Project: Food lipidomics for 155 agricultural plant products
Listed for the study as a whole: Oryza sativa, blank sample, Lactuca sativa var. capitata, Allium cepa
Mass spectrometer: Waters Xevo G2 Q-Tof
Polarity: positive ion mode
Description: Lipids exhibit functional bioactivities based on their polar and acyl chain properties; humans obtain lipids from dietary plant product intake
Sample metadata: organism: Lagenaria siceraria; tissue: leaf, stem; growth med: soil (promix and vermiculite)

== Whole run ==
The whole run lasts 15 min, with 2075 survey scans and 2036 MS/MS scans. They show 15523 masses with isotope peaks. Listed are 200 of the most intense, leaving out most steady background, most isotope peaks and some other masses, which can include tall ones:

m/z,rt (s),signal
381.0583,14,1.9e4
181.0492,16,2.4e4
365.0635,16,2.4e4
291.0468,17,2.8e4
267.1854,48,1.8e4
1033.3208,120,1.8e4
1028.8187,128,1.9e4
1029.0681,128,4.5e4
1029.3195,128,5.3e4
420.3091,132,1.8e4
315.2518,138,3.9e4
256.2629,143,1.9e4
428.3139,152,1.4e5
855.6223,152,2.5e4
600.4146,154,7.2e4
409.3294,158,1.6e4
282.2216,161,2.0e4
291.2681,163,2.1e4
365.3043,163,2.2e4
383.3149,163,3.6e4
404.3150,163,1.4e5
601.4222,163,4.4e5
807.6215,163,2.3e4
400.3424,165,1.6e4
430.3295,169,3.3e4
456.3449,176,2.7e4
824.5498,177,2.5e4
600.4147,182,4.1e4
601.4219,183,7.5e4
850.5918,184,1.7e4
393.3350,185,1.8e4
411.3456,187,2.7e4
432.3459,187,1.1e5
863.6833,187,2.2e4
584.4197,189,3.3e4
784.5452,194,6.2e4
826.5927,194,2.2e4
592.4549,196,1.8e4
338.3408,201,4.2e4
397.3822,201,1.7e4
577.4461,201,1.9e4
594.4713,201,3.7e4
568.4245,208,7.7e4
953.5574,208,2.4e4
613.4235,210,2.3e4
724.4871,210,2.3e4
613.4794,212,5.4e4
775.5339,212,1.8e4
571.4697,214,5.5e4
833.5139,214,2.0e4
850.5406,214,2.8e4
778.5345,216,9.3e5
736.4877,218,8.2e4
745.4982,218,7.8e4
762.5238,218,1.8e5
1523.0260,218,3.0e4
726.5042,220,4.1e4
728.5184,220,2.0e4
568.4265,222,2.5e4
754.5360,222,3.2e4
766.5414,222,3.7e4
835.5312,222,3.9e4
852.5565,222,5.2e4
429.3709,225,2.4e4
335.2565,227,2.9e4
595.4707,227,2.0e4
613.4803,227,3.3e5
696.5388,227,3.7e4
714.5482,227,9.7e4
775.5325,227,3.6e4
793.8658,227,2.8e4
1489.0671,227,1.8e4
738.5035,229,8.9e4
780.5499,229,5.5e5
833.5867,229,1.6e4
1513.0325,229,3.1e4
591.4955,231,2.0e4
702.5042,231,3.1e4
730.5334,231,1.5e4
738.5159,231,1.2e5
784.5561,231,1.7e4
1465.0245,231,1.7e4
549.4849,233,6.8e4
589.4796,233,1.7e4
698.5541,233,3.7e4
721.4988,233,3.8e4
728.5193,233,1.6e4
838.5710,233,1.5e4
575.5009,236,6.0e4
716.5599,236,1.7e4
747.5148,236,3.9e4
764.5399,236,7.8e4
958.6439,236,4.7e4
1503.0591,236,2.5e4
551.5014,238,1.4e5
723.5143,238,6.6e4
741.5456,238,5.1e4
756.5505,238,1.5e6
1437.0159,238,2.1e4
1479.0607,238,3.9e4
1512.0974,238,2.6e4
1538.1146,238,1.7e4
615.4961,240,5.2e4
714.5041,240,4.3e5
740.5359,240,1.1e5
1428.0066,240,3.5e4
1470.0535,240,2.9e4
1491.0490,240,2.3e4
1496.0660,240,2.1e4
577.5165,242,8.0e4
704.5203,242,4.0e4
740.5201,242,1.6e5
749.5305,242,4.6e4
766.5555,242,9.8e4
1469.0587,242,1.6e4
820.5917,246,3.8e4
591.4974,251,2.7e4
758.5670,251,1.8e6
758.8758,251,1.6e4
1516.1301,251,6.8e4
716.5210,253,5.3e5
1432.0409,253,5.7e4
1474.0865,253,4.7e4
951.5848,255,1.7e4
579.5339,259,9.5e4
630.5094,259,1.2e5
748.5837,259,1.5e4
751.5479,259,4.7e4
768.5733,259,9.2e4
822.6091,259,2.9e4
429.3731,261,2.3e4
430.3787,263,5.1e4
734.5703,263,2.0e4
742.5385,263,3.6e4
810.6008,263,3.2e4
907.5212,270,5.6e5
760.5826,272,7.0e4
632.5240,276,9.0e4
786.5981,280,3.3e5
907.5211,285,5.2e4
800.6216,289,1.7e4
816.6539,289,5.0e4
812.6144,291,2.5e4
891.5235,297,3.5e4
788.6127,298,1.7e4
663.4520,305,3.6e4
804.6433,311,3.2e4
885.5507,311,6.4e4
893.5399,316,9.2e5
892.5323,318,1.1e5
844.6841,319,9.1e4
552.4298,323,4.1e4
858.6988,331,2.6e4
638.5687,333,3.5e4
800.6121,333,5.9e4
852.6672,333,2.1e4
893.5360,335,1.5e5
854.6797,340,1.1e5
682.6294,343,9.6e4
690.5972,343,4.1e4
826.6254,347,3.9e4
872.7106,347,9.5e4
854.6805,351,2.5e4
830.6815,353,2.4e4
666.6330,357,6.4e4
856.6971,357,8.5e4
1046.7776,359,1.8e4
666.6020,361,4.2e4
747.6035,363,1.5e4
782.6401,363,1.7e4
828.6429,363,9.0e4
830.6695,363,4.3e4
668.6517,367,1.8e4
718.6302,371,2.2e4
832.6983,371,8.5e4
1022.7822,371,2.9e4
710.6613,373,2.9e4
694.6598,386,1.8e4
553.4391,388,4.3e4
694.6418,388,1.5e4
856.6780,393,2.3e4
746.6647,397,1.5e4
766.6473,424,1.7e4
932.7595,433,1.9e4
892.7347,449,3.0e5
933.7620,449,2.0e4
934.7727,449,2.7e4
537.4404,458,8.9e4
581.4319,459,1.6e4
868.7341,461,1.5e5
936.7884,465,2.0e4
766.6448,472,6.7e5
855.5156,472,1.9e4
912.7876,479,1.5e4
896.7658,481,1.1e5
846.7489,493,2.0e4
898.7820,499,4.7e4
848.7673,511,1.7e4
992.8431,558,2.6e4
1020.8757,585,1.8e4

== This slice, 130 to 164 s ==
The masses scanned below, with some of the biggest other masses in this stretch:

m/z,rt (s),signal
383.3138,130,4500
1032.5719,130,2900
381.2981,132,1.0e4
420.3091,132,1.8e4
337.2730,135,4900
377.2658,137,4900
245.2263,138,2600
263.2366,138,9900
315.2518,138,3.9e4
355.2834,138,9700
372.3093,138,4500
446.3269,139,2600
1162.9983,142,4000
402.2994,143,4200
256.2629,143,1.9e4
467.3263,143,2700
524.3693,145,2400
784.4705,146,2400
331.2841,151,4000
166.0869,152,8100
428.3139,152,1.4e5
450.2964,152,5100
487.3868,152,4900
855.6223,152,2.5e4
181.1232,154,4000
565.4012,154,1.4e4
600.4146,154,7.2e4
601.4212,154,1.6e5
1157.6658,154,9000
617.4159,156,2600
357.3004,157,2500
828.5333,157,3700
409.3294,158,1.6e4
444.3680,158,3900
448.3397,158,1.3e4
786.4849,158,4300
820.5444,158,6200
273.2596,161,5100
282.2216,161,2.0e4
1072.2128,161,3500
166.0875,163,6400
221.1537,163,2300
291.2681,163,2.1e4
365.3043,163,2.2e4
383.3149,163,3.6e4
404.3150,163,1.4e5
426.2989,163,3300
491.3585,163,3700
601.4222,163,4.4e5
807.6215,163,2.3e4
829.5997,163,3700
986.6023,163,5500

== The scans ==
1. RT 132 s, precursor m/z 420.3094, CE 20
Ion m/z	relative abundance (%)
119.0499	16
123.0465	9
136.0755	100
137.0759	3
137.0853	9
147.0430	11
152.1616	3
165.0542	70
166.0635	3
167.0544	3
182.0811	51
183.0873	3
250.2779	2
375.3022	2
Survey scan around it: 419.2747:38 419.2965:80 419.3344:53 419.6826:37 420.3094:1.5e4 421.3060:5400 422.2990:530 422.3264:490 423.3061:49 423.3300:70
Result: [M+H]+ of Tyr-C16:0 (C25H41NO4); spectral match. CCCCCCCCCCCCCCCC(=O)NC(Cc1ccc(O)cc1)C(=O)O Chain, branch and double-bond positions are not determined.
Peak formulas, by exact mass: 182.0811 = C9H12NO3+; 165.0542 = C9H9O3+; 136.0755 = C8H10NO+; 119.0499 = C8H7O+

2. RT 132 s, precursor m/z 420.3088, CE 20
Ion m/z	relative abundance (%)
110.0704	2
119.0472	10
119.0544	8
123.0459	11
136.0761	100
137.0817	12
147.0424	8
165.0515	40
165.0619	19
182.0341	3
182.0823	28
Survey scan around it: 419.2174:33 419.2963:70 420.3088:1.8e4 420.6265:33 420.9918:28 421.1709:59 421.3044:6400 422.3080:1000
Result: C25H41NO4, seen as [M+H]+. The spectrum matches Tyr-C16:0, CCCCCCCCCCCCCCCC(=O)NC(Cc1ccc(O)cc1)C(=O)O (MSI level 2). Branching and double-bond position are not determined by this spectrum.
Peak formulas, by exact mass: 182.0823 = C9H12NO3+; 136.0761 = C8H10NO+

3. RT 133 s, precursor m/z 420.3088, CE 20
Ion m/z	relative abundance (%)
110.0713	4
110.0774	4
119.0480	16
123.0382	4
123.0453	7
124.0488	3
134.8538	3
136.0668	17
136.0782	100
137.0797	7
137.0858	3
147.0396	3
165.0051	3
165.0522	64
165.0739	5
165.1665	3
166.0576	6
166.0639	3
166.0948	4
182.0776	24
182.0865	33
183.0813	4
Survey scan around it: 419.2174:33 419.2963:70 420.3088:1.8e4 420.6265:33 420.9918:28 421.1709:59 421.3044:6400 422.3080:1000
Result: The ion is C25H42NO4+. A better scan would help confirm this. Much of the strong signal is not assigned to this ion.

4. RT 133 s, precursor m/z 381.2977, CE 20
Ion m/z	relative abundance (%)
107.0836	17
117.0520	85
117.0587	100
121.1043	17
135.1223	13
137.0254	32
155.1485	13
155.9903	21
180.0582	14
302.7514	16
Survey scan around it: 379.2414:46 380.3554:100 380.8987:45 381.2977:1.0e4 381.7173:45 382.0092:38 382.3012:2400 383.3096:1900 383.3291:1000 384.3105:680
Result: Best ion formula, uncertain: C23H41O4+. The call may need more than this one scan. Much of the strong signal is not assigned to this ion.

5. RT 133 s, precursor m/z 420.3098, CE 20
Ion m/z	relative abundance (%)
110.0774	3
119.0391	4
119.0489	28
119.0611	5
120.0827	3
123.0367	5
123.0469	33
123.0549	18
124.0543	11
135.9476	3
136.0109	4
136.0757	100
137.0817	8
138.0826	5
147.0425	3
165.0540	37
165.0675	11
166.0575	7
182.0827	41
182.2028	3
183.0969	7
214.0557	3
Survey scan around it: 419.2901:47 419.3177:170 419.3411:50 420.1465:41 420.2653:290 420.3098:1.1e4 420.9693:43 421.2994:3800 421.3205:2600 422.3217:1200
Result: [M+H]+ of C25H41NO4; probably Tyr-C16:0, CCCCCCCCCCCCCCCC(=O)NC(Cc1ccc(O)cc1)C(=O)O or a near isomer. A better scan would help confirm this.
Candidates for C25H41NO4 [M+H]+, with the chance of each: 34% Tyr-C16:0, CCCCCCCCCCCCCCCC(=O)NC(Cc1ccc(O)cc1)C(=O)O; 66% other
Peak formulas, by exact mass: 182.0827 = C9H12NO3+; 165.0540 = C9H9O3+; 136.0757 = C8H10NO+; 119.0489 = C8H7O+

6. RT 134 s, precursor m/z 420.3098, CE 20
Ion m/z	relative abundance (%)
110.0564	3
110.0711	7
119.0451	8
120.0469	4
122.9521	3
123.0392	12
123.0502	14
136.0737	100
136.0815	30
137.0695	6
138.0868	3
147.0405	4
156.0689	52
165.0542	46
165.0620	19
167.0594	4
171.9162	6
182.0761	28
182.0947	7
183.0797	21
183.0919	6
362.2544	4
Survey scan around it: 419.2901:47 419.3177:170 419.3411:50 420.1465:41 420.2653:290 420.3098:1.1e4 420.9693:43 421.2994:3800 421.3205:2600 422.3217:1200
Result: The ion is C25H42NO4+. Class: Carboxylic acids and derivatives.
Peak formulas, by exact mass: 183.0797 = C13H11O+; 165.0542 = C9H9O3+

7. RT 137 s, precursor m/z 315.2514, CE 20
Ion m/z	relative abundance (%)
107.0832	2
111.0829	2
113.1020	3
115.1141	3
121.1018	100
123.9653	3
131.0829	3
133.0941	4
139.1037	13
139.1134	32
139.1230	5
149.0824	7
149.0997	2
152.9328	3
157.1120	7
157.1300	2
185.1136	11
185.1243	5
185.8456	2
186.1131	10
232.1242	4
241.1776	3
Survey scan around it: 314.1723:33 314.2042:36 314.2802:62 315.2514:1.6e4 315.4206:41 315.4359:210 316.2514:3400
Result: Tentatively Dibutyl sebacate, CCCCOC(=O)CCCCCCCCC(=O)OCCCC or a related isomer (C18H34O4, [M+H]+). Class: Fatty Acyls.
Candidates for C18H34O4 [M+H]+, with the chance of each: 33% Dibutyl sebacate, CCCCOC(=O)CCCCCCCCC(=O)OCCCC; 8% bis(2-methylpropyl) decanedioate, CC(C)COC(=O)CCCCCCCCC(=O)OCC(C)C; 3% 10-octoxy-10-oxodecanoic acid, CCCCCCCCOC(=O)CCCCCCCCC(=O)O; 56% other
Peak formulas, by exact mass: 121.1018 = C9H13+

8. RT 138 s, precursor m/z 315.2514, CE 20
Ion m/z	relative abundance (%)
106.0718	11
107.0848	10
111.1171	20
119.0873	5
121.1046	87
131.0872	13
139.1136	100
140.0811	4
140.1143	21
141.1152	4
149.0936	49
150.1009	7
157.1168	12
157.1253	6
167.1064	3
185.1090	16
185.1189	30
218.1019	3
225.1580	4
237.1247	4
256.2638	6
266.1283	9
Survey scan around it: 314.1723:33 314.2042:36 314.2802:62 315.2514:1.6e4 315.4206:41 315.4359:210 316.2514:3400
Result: The ion is C18H35O4+. A better scan would help confirm this. Much of the strong signal is not assigned to this ion.

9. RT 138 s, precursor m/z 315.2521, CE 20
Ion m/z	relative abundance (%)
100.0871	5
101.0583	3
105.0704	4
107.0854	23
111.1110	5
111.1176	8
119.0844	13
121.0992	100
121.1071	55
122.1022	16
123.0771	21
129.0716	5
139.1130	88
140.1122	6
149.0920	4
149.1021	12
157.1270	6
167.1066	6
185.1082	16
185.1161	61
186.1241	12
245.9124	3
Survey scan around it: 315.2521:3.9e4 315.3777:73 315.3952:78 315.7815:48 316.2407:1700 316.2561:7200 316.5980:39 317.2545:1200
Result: The ion is C18H35O4+. Much of the strong signal is not assigned to this ion.

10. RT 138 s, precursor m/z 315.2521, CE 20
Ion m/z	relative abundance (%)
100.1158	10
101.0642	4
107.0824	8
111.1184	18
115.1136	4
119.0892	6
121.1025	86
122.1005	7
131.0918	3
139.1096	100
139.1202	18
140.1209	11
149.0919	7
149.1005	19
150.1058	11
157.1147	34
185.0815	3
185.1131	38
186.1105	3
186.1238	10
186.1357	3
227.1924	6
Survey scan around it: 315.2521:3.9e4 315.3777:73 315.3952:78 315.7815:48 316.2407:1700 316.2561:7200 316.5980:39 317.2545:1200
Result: The ion is C18H35O4+. A better scan would help confirm this. Much of the strong signal is not assigned to this ion.

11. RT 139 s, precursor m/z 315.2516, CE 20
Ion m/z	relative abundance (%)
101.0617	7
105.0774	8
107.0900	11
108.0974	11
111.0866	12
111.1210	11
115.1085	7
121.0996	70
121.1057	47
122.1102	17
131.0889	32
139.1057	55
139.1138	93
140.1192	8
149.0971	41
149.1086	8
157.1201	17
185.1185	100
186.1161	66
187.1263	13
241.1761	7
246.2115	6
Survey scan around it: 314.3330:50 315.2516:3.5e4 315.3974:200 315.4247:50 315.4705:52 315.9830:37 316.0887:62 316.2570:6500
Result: Tentatively Dibutyl sebacate, CCCCOC(=O)CCCCCCCCC(=O)OCCCC or a related isomer (C18H34O4, [M+H]+). Much of the strong signal is not assigned to this ion.

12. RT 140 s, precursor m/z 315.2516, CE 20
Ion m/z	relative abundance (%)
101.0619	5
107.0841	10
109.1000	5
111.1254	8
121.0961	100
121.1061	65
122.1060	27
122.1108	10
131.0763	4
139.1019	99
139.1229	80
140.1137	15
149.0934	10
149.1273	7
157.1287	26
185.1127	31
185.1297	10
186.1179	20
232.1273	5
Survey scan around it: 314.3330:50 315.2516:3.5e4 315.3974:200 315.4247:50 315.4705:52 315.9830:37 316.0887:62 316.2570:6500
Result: The ion is C18H35O4+. A better scan would help confirm this. Much of the strong signal is not assigned to this ion.

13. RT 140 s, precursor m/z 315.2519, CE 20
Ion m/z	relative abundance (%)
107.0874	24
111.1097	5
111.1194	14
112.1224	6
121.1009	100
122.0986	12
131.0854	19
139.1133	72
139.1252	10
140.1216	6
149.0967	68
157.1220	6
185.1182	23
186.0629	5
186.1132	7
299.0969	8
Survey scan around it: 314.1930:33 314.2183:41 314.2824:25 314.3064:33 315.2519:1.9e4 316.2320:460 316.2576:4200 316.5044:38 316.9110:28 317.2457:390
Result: C18H35O4+; most likely C18H34O4 as [M+H]+. No structure assigned.
Candidates for C18H34O4 [M+H]+, with the chance of each: 17% Dibutyl sebacate, CCCCOC(=O)CCCCCCCCC(=O)OCCCC; 6% bis(2-methylpropyl) decanedioate, CC(C)COC(=O)CCCCCCCCC(=O)OCC(C)C; 5% 10-octoxy-10-oxodecanoic acid, CCCCCCCCOC(=O)CCCCCCCCC(=O)O; 72% other
Peak formulas, by exact mass: 185.1182 = C10H17O3+; 157.1220 = C9H17O2+; 149.0967 = C10H13O+; 131.0854 = C10H11+; 121.1009 = C9H13+

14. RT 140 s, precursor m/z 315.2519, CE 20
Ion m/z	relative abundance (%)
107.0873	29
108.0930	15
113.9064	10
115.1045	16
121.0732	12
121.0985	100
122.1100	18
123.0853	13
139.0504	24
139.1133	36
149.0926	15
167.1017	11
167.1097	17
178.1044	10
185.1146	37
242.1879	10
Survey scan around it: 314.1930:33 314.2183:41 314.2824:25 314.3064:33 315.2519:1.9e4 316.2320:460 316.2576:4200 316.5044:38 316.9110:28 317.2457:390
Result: The ion is C18H35O4+. Much of the strong signal is not assigned to this ion.

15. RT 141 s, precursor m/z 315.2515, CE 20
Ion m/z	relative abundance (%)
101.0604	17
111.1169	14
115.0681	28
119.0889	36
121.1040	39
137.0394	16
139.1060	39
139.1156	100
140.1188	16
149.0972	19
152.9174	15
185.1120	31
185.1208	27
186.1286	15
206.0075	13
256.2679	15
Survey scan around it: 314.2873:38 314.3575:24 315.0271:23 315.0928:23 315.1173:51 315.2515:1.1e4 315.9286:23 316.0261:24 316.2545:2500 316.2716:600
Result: The ion is C18H35O4+. Much of the strong signal is not assigned to this ion.

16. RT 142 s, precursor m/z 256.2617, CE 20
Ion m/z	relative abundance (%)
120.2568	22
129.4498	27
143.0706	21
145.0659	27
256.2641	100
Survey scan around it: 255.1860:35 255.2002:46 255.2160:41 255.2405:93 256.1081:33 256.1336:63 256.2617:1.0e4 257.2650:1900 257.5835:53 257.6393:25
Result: Best ion formula, uncertain: C16H34NO+. A better scan would help confirm this.

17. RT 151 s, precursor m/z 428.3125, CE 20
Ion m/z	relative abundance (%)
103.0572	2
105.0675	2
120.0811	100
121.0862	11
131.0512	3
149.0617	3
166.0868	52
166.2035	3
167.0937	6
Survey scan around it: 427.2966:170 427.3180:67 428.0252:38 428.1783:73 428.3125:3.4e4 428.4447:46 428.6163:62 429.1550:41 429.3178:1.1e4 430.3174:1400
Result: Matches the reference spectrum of FA 18:2 amide of phenylalanine: C27H41NO3, ion [M+H]+. The chain is known only by its carbons and double bonds.
Peak formulas, by exact mass: 166.0868 = C9H12NO2+; 120.0811 = C8H10N+

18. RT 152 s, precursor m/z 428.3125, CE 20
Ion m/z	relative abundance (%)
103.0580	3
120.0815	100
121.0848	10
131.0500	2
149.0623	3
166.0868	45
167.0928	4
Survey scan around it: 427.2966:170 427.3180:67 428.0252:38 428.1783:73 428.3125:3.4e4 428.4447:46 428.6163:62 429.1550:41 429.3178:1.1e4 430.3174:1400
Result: [M+H]+ of FA 18:2 amide of phenylalanine, C27H41NO3; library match, given at the level the spectrum supports. Double-bond position and branching are not determined.
Peak formulas, by exact mass: 166.0868 = C9H12NO2+; 131.0500 = C9H7O+; 120.0815 = C8H10N+

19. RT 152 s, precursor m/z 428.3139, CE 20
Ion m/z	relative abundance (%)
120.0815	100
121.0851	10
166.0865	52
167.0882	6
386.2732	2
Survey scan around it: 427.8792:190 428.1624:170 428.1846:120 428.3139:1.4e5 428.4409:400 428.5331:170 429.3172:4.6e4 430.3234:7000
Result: [M+H]+ of FA 18:2 amide of phenylalanine, C27H41NO3; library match, given at the level the spectrum supports.
Peak formulas, by exact mass: 166.0865 = C9H12NO2+; 120.0815 = C8H10N+

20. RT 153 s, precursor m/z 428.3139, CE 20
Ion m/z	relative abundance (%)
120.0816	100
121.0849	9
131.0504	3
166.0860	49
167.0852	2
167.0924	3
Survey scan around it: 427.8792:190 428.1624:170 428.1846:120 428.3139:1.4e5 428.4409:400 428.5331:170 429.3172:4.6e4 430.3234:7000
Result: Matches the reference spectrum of FA 18:2 amide of phenylalanine: C27H41NO3, ion [M+H]+. Double-bond position and branching are not determined.
Peak formulas, by exact mass: 167.0852 = C13H11+; 166.0860 = C9H12NO2+; 131.0504 = C9H7O+; 120.0816 = C8H10N+

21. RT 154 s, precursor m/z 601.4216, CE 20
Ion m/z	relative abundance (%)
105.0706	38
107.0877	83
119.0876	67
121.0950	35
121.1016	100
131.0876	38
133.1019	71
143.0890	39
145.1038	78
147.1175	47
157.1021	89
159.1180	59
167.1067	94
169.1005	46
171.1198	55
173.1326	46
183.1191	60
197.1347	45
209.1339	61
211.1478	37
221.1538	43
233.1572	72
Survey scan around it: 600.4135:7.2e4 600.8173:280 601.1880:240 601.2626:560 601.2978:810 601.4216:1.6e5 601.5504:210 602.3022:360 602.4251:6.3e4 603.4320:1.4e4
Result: The ion is C40H57O4+. Class: Prenol lipids.
Peak formulas, by exact mass: 221.1538 = C14H21O2+; 211.1478 = C16H19+; 209.1339 = C16H17+; 173.1326 = C13H17+; 169.1005 = C13H13+; 167.1067 = C10H15O2+; 159.1180 = C12H15+; 157.1021 = C12H13+; 147.1175 = C11H15+; 133.1019 = C10H13+; 121.1016 = C9H13+; 105.0706 = C8H9+

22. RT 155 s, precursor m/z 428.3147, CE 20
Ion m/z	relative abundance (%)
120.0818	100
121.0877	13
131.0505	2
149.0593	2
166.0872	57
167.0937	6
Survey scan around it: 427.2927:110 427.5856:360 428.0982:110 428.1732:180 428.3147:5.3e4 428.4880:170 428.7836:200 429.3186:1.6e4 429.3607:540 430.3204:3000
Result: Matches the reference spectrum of FA 18:2 amide of phenylalanine: C27H41NO3, ion [M+H]+. Double-bond position and branching are not determined.
Peak formulas, by exact mass: 166.0872 = C9H12NO2+; 149.0593 = C9H9O2+; 120.0818 = C8H10N+

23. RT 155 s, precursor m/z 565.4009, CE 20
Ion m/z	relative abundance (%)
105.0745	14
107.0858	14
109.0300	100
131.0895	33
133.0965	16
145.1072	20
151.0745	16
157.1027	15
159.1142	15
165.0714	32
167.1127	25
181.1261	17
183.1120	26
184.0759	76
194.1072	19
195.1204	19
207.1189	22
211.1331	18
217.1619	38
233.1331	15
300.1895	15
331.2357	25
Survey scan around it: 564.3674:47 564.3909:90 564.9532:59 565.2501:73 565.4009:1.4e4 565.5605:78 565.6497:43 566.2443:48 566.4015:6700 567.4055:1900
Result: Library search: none. No confident formula. Fragments with one fitting formula: 133.0965 C5H13N2O2+, 107.0858 C8H11+.

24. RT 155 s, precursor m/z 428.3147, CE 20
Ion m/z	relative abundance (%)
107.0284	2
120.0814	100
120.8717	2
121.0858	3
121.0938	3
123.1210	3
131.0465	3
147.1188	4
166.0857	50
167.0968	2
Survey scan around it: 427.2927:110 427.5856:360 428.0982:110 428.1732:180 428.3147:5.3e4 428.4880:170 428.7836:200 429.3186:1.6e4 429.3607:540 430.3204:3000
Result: Best ion formula, uncertain: C27H42NO3+. Another ion of the same compound would help confirm this.
Peak formulas, by exact mass: 166.0857 = C9H12NO2+; 120.0814 = C8H10N+

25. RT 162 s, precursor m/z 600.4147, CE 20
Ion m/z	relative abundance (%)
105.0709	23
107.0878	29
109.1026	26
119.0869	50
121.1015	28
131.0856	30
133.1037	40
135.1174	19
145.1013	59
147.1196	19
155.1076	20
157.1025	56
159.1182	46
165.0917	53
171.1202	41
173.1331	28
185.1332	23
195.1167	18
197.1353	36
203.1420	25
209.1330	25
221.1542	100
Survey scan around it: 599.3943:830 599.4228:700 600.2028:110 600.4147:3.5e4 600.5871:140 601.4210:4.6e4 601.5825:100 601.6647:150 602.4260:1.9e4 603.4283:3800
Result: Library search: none. No confident formula. Fragments with one fitting formula: 173.1331 C13H17+, 159.1182 C12H15+, 157.1025 C12H13+, 155.1076 C9H15O2+, 145.1013 C11H13+, 135.1174 C10H15+, 131.0856 C10H11+, 121.1015 C9H13+, 105.0709 C8H9+.

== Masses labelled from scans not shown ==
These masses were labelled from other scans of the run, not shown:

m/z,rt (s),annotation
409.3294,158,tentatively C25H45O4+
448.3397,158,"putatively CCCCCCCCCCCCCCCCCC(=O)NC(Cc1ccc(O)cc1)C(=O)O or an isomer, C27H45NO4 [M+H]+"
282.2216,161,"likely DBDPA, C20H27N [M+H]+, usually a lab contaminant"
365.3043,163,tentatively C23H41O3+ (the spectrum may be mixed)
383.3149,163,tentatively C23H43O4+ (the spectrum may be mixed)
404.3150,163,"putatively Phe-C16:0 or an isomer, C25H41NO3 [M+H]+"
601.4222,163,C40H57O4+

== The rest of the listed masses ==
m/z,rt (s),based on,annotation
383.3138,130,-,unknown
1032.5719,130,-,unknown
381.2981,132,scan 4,tentatively C23H41O4+ (the spectrum may be mixed)
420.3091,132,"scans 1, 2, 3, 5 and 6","putatively Tyr-C16:0 or an isomer, C25H41NO4 [M+H]+"
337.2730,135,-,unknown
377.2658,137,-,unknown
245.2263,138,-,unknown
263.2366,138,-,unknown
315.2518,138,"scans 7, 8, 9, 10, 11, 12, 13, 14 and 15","tentatively Dibutyl sebacate or an isomer, C18H34O4 [M+H]+, usually a lab contaminant"
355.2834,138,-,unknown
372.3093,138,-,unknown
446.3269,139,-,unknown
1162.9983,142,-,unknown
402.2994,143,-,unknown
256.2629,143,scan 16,tentatively C16H34NO+
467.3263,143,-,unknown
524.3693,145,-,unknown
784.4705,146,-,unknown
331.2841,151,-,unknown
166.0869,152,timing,probably an in-source fragment of the molecule that gives 428.3139 (putatively FA 18:2 amide of phenylalanine)
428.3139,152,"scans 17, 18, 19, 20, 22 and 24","putatively FA 18:2 amide of phenylalanine, C27H41NO3 [M+H]+"
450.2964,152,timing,probably [M+Na]+ of the molecule that gives 428.3139 (putatively FA 18:2 amide of phenylalanine)
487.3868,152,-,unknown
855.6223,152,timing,probably [2M+H]+ of the molecule that gives 428.3139 (putatively FA 18:2 amide of phenylalanine)
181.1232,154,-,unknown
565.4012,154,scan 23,unknown
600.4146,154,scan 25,unknown
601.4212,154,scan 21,C40H57O4+
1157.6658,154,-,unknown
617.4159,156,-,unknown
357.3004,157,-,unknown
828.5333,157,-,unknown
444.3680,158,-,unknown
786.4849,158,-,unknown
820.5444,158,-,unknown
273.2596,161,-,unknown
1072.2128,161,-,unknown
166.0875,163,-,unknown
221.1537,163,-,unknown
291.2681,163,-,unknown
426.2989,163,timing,probably [M+Na]+ of the molecule that gives 404.3150 (putatively Phe-C16:0 or an isomer)
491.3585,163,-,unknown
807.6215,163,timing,probably [2M+H]+ of the molecule that gives 404.3150 (putatively Phe-C16:0 or an isomer)
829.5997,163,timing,probably [2M+Na]+ of the molecule that gives 404.3150 (putatively Phe-C16:0 or an isomer)
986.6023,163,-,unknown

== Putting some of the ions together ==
- At 152 s, 4 masses probably come from one molecule, putatively FA 18:2 amide of phenylalanine (C27H41NO3): 428.3139 [M+H]+, 450.2964 [M+Na]+, 855.6223 [2M+H]+ and 166.0869 fragment.
- At 163 s, 4 masses probably come from one molecule, putatively Phe-C16:0 or an isomer (C25H41NO3): 404.3150 [M+H]+, 426.2989 [M+Na]+, 807.6215 [2M+H]+ and 829.5997 [2M+Na]+.